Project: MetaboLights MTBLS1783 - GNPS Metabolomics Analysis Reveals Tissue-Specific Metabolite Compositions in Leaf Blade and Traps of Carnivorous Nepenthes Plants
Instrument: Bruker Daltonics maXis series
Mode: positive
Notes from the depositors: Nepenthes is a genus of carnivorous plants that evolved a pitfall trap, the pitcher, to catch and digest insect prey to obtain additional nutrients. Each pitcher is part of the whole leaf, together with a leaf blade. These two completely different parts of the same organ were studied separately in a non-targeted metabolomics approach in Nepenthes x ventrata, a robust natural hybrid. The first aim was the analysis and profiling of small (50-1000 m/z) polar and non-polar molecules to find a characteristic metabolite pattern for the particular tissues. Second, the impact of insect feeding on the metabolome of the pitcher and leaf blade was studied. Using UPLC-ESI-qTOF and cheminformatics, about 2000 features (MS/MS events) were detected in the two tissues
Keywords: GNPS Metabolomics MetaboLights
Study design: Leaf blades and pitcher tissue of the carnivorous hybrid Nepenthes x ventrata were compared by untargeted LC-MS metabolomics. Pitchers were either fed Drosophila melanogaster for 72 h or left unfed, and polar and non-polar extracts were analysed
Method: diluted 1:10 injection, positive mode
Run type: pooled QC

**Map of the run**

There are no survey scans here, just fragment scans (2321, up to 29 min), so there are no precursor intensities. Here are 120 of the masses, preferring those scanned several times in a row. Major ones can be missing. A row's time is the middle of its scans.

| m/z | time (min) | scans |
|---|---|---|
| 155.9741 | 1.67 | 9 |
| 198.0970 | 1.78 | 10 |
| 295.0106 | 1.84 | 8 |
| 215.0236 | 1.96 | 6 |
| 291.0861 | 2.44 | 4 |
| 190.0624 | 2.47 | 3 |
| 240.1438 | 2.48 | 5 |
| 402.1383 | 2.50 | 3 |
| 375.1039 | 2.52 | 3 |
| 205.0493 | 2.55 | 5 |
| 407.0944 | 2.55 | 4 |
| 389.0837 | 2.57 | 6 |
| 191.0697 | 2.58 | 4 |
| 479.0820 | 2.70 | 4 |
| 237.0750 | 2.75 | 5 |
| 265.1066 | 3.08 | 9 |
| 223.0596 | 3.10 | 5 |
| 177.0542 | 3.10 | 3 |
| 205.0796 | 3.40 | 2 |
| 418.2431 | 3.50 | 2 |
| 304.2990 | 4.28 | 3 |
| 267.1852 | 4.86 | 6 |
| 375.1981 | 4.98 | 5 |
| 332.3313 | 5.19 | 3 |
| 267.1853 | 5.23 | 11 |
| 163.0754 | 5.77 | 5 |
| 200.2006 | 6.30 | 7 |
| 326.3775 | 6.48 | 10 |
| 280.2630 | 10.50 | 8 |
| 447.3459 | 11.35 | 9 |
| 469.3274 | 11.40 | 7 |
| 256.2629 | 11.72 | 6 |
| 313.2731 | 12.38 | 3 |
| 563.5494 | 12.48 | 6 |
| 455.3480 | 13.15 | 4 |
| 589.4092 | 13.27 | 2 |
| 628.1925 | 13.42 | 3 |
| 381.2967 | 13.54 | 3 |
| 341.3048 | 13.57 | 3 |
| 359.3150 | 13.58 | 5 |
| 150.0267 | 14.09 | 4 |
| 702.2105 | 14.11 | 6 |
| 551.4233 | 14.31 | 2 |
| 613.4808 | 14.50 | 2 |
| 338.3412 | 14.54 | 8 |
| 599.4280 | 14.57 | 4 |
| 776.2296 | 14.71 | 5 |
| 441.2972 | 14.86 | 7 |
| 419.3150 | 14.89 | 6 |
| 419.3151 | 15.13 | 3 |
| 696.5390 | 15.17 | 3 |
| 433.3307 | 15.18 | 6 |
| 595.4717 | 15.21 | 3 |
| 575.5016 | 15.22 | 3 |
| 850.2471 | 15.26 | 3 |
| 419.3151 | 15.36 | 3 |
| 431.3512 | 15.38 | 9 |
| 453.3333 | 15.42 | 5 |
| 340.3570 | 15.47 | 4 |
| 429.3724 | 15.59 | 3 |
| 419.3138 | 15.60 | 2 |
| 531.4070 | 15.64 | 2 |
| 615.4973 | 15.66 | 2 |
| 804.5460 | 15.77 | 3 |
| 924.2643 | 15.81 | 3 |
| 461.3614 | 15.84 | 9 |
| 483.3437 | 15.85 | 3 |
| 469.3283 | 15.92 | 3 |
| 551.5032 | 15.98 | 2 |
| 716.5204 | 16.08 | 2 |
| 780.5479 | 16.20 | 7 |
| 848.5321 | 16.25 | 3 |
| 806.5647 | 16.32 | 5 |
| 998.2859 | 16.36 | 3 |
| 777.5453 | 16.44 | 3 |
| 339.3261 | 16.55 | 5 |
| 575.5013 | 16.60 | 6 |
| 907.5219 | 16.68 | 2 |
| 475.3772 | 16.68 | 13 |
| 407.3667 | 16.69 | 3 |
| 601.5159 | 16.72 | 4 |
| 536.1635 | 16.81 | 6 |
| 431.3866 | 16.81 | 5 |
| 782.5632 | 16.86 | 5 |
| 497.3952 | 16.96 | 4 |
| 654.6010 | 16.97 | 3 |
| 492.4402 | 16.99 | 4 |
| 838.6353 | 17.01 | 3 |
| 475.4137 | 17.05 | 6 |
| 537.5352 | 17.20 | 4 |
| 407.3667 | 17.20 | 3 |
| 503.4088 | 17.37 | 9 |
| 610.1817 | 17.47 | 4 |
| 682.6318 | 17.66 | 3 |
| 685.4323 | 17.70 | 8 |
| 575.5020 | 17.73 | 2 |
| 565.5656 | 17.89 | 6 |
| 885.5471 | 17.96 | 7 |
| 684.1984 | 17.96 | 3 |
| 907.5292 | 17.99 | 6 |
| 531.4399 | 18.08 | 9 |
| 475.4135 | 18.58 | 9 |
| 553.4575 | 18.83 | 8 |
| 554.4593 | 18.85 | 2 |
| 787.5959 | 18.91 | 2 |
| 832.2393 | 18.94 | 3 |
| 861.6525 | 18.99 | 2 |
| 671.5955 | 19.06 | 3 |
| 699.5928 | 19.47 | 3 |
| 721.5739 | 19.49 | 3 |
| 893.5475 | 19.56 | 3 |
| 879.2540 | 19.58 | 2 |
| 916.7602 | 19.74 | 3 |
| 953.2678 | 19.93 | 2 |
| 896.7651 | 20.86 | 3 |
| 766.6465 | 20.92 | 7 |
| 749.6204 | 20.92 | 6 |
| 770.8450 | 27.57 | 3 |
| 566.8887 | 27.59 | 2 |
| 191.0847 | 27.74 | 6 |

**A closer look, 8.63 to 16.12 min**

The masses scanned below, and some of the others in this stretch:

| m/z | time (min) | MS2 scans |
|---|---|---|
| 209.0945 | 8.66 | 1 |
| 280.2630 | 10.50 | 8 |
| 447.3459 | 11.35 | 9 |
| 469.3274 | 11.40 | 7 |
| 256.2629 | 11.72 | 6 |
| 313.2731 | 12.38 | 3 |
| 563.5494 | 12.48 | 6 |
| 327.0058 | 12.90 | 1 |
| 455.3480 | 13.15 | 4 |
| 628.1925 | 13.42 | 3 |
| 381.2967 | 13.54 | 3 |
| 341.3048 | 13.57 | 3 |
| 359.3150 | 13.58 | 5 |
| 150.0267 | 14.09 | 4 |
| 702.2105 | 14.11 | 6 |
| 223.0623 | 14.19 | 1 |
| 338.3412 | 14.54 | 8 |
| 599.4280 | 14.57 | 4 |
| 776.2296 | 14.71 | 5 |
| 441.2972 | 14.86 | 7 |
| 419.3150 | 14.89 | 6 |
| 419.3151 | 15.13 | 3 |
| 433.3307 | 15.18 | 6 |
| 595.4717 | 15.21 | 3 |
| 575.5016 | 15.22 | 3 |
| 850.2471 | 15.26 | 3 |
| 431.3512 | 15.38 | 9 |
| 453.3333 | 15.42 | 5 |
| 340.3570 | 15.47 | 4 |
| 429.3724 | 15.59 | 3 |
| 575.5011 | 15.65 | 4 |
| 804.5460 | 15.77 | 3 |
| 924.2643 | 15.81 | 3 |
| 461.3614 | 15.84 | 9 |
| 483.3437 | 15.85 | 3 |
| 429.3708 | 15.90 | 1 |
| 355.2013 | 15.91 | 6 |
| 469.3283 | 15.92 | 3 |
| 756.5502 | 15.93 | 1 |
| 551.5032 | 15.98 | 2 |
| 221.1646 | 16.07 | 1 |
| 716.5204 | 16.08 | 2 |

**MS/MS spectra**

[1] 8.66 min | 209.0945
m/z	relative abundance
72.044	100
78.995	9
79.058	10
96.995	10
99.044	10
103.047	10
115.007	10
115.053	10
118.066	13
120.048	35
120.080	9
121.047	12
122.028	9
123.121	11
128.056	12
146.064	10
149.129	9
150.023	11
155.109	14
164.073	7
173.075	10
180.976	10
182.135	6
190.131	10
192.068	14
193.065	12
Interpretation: Tentative composition C7H17N2O3S+.
Assigned peaks:
- 72.044 C3H6NO+
- 96.995 CH5O3S+
- 99.044 C5H7O2+
- 120.048 C4H10NOS+
- 146.064 C6H12NOS+
- 164.073 C6H14NO2S+
- 192.068 C7H14NO3S+

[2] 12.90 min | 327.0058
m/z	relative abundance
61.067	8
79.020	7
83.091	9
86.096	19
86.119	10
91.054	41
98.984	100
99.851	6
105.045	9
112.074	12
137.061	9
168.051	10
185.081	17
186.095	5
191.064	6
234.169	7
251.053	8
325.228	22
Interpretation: Small ions: 91.054 C7H7+, 86.096 C5H12N+. Possible markers: 91.054 (benzyl or tropylium), 86.096 (leucine or isoleucine immonium). Formula: undetermined. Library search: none.

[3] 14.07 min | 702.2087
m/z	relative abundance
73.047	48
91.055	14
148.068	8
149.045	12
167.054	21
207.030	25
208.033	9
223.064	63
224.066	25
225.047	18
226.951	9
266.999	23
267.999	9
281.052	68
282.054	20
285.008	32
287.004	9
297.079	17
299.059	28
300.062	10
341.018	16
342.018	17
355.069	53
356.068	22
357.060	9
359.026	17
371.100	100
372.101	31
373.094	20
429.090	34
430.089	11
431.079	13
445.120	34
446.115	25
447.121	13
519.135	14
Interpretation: Small ions: 91.055 C7H7+. Formula: undetermined. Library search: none.

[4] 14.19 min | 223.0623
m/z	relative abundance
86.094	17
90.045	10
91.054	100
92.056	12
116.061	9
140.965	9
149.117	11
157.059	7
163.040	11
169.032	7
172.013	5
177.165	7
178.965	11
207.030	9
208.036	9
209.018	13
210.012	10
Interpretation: Small ions: 91.054 C7H7+. Possible markers: 91.054 (benzyl or tropylium). Formula: undetermined. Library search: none.

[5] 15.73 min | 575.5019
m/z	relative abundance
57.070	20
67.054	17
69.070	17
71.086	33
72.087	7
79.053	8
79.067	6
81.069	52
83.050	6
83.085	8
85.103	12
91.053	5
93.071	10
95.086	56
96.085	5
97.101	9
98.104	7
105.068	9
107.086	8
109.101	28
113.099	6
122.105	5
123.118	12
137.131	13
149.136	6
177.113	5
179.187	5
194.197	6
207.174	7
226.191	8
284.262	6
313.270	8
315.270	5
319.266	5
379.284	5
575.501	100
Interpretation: Likely formula C37H68O5 ([M+H-H2O]+, ion C37H67O4+). Class: Glycerolipids.
Assigned peaks:
- 57.070 C4H9+
- 67.054 C5H7+
- 69.070 C5H9+
- 71.086 C5H11+
- 79.053 C6H7+
- 81.069 C6H9+
- 83.050 C5H7O+
- 83.085 C6H11+
- 95.086 C7H11+
- 97.101 C7H13+
- 107.086 C8H11+
- 109.101 C8H13+
- 207.174 C14H23O+
- 379.284 C23H39O4+
- 575.501 C37H67O4+ precursor

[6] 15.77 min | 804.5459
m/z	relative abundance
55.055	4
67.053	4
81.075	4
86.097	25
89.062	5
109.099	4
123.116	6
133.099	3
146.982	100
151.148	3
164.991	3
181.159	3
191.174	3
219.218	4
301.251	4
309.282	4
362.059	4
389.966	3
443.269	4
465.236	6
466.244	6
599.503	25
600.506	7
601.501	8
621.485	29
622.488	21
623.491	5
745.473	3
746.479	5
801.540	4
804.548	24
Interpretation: Tentatively the lipid PC 36:4 (C44H80NO8P, [M+Na]+).
Assigned peaks:
- 55.055 C4H7+
- 67.053 C5H7+
- 86.097 C5H12N+
- 123.116 C9H15+
- 146.982 C2H5NaO4P+
- 443.269 C25H41NaO3P+
- 465.236 C23H39NaO6P+
- 804.548 C44H80NNaO8P+ precursor

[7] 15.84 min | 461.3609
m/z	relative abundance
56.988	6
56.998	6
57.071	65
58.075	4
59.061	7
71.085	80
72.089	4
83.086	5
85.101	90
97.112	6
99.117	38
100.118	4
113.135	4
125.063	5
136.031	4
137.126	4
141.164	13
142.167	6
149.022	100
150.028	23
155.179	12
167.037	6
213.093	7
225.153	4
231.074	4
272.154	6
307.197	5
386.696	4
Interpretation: Tentatively CC(C)CCCCCCCCOC(=O)c1ccccc1C(=O)OCCCCCCCC(C)C or a related isomer (C29H48O4, [M+H]+). Class: Benzene and substituted derivatives.
Assigned peaks:
- 71.085 C5H11+
- 83.086 C6H11+
- 85.101 C6H13+
- 99.117 C7H15+
- 141.164 C10H21+
- 149.022 C8H5O3+
- 155.179 C11H23+
Structure candidates for C29H48O4 [M+H]+, most likely first:
- CC(C)CCCCCCCCOC(=O)c1ccccc1C(=O)OCCCCCCCC(C)C: 16%
- 1-O-decyl 2-O-undecyl benzene-1,2-dicarboxylate, CCCCCCCCCCCOC(=O)c1ccccc1C(=O)OCCCCCCCCCC: 8%
- CC(C)CCCCCCCCCCOC(=O)c1ccccc1C(=O)OCCCCCC(C)C: 5%
- 1-O-decyl 2-O-(9-methyldecyl) benzene-1,2-dicarboxylate, CCCCCCCCCCOC(=O)c1ccccc1C(=O)OCCCCCCCCC(C)C: 4%
- 2-O-(8-methylnonyl) 1-O-undecyl benzene-1,2-dicarboxylate, CCCCCCCCCCCOC(=O)c1ccccc1C(=O)OCCCCCCCC(C)C: 3%
- something else: 64%

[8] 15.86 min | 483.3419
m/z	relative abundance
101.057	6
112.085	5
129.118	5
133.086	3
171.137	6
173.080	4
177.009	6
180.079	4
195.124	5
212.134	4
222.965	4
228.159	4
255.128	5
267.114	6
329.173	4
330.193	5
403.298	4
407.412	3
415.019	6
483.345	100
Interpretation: Elutes with scan 7, and the two masses fit one molecule, C29H48O4, as [M+H]+ there and [M+Na]+ here. The ion is then C29H48NaO4+.

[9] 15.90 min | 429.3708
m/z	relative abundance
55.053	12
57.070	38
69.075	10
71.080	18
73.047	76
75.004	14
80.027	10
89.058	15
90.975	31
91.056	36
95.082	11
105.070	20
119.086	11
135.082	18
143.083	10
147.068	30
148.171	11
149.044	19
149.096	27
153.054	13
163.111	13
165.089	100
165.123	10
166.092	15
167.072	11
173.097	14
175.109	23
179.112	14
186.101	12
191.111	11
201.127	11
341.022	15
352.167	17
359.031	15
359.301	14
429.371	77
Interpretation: Tentative composition C29H49O2+. A better scan would help confirm this. Much of the strong signal is not assigned to this ion.

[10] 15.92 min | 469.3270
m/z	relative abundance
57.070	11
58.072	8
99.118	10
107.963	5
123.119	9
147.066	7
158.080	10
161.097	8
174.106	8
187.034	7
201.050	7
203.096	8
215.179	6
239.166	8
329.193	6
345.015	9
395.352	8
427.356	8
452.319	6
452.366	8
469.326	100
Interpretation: Ion formula C28H46NaO4+; adduct and structure open. This ion alone may not settle the call.

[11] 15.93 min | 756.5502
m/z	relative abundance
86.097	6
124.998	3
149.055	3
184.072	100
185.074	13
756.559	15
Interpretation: phosphatidylcholine; PC 34:3; C42H78NO8P; [M+H]+.
Assigned peaks:
- 86.097 C5H12N+
- 184.072 C5H15NO4P+
- 756.559 C42H79NO8P+ precursor

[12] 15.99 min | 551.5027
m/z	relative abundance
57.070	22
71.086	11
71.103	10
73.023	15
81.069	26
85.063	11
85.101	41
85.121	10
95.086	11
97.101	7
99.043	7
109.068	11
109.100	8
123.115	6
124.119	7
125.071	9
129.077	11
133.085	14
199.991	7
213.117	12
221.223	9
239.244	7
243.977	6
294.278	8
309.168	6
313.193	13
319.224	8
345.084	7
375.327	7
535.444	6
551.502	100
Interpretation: Tentative composition C35H67O4+.

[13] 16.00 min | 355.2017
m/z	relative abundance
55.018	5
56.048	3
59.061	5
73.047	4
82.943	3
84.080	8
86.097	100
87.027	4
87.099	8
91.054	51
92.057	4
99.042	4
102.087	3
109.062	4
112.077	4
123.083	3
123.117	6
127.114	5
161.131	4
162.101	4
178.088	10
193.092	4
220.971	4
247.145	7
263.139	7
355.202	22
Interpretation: Ion formula C21H27N2O3+; adduct and structure open. A better scan would help confirm this.
Assigned peaks:
- 55.018 C3H3O+
- 59.061 C2H7N2+
- 84.080 C5H10N+
- 86.097 C5H12N+
- 91.054 C7H7+
- 123.117 C9H15+
- 247.145 C14H19N2O2+
- 263.139 C14H19N2O3+
- 355.202 C21H27N2O3+ precursor

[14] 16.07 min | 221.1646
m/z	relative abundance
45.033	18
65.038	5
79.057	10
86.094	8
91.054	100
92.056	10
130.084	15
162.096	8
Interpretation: Tentative composition C13H21N2O+.
Assigned peaks:
- 45.033 C2H5O+
- 65.038 C5H5+
- 91.054 C7H7+

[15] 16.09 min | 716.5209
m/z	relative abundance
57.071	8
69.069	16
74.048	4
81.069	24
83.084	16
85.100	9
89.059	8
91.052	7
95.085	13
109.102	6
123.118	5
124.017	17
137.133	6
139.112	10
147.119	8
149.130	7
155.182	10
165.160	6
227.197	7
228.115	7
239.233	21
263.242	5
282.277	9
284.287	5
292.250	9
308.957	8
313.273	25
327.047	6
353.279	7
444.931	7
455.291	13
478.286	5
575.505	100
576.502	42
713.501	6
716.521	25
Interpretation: Fragments are those of a phosphatidylethanolamine. Mass fits PE 34:2, C39H74NO8P, as [M+H]+.
Assigned peaks:
- 69.069 C5H9+
- 81.069 C6H9+
- 95.085 C7H11+
- 137.133 C10H17+
- 139.112 C9H15O+
- 282.277 C18H36NO+
- 313.273 C19H37O3+
- 353.279 C18H42O4P+
- 455.291 C25H44O5P+
- 575.505 C37H67O4+
- 716.521 C39H75NO8P+ precursor

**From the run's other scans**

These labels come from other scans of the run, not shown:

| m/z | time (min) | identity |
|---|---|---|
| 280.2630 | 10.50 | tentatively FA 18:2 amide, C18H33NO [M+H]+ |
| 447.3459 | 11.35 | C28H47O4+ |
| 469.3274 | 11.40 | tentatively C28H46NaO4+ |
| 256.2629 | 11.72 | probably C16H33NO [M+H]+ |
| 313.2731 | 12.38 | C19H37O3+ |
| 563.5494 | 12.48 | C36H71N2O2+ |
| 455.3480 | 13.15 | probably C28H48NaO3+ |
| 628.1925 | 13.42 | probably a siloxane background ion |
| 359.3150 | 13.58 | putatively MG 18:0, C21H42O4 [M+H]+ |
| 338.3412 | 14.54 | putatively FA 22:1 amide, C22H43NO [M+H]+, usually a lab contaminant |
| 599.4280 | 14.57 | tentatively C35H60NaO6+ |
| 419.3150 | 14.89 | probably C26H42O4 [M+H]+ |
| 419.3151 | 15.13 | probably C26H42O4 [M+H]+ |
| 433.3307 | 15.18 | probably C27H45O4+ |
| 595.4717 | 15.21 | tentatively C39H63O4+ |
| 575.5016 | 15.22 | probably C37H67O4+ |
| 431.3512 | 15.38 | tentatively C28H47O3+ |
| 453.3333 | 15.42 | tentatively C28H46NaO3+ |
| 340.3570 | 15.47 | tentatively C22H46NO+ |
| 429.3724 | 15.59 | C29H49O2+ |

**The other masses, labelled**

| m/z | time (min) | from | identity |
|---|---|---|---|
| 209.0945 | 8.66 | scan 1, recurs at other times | tentatively C7H17N2O3S+ (perhaps background, or a peak's tail) |
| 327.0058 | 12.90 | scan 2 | unknown |
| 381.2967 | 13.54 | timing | probably [M+Na]+ of the molecule that gives 359.3150 (putatively MG 18:0) |
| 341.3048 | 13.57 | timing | probably [M+H-H2O]+ of the molecule that gives 359.3150 (putatively MG 18:0) |
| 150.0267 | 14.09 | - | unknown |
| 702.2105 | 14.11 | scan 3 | unknown |
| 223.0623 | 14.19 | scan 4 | unknown |
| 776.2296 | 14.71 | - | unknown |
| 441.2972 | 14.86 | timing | probably [M+Na]+ of the molecule that gives 419.3150 (C26H42O4) |
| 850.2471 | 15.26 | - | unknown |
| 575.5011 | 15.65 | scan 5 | probably C37H68O5 [M+H-H2O]+ |
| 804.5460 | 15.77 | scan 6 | tentatively PC 36:4, C44H80NO8P [M+Na]+ |
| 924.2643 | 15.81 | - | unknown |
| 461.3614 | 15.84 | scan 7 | tentatively CC(C)CCCCCCCCOC(=O)c1ccccc1C(=O)OCCCCCCCC(C)C or an isomer, C29H48O4 [M+H]+, usually a lab contaminant |
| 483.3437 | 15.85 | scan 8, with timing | probably [M+Na]+ of the molecule that gives 461.3614 (C29H48O4), usually a lab contaminant |
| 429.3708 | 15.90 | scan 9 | tentatively C29H49O2+ (the spectrum may be mixed) |
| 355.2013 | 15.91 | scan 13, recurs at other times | probably C21H27N2O3+ (perhaps background, or a peak's tail) |
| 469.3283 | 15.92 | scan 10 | probably C28H46NaO4+ |
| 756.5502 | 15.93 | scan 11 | PC 34:3, C42H78NO8P [M+H]+ |
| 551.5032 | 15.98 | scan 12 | tentatively C35H67O4+ |
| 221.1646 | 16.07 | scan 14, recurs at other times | tentatively C13H21N2O+ (perhaps background, or a peak's tail) |
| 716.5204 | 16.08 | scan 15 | PE 34:2, C39H74NO8P [M+H]+ |

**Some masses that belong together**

- At 13.58 min, 3 masses probably come from one molecule, putatively MG 18:0 (C21H42O4): 359.3150 [M+H]+, 381.2967 [M+Na]+ and 341.3048 [M+H-H2O]+.
- At 14.89 min, 2 masses probably come from one molecule, C26H42O4: 419.3150 [M+H]+ and 441.2972 [M+Na]+.
- At 15.84 min, 2 masses probably come from one molecule, tentatively CC(C)CCCCCCCCOC(=O)c1ccccc1C(=O)OCCCCCCCC(C)C or an isomer (C29H48O4), usually a lab contaminant: 461.3614 [M+H]+ and 483.3437 [M+Na]+.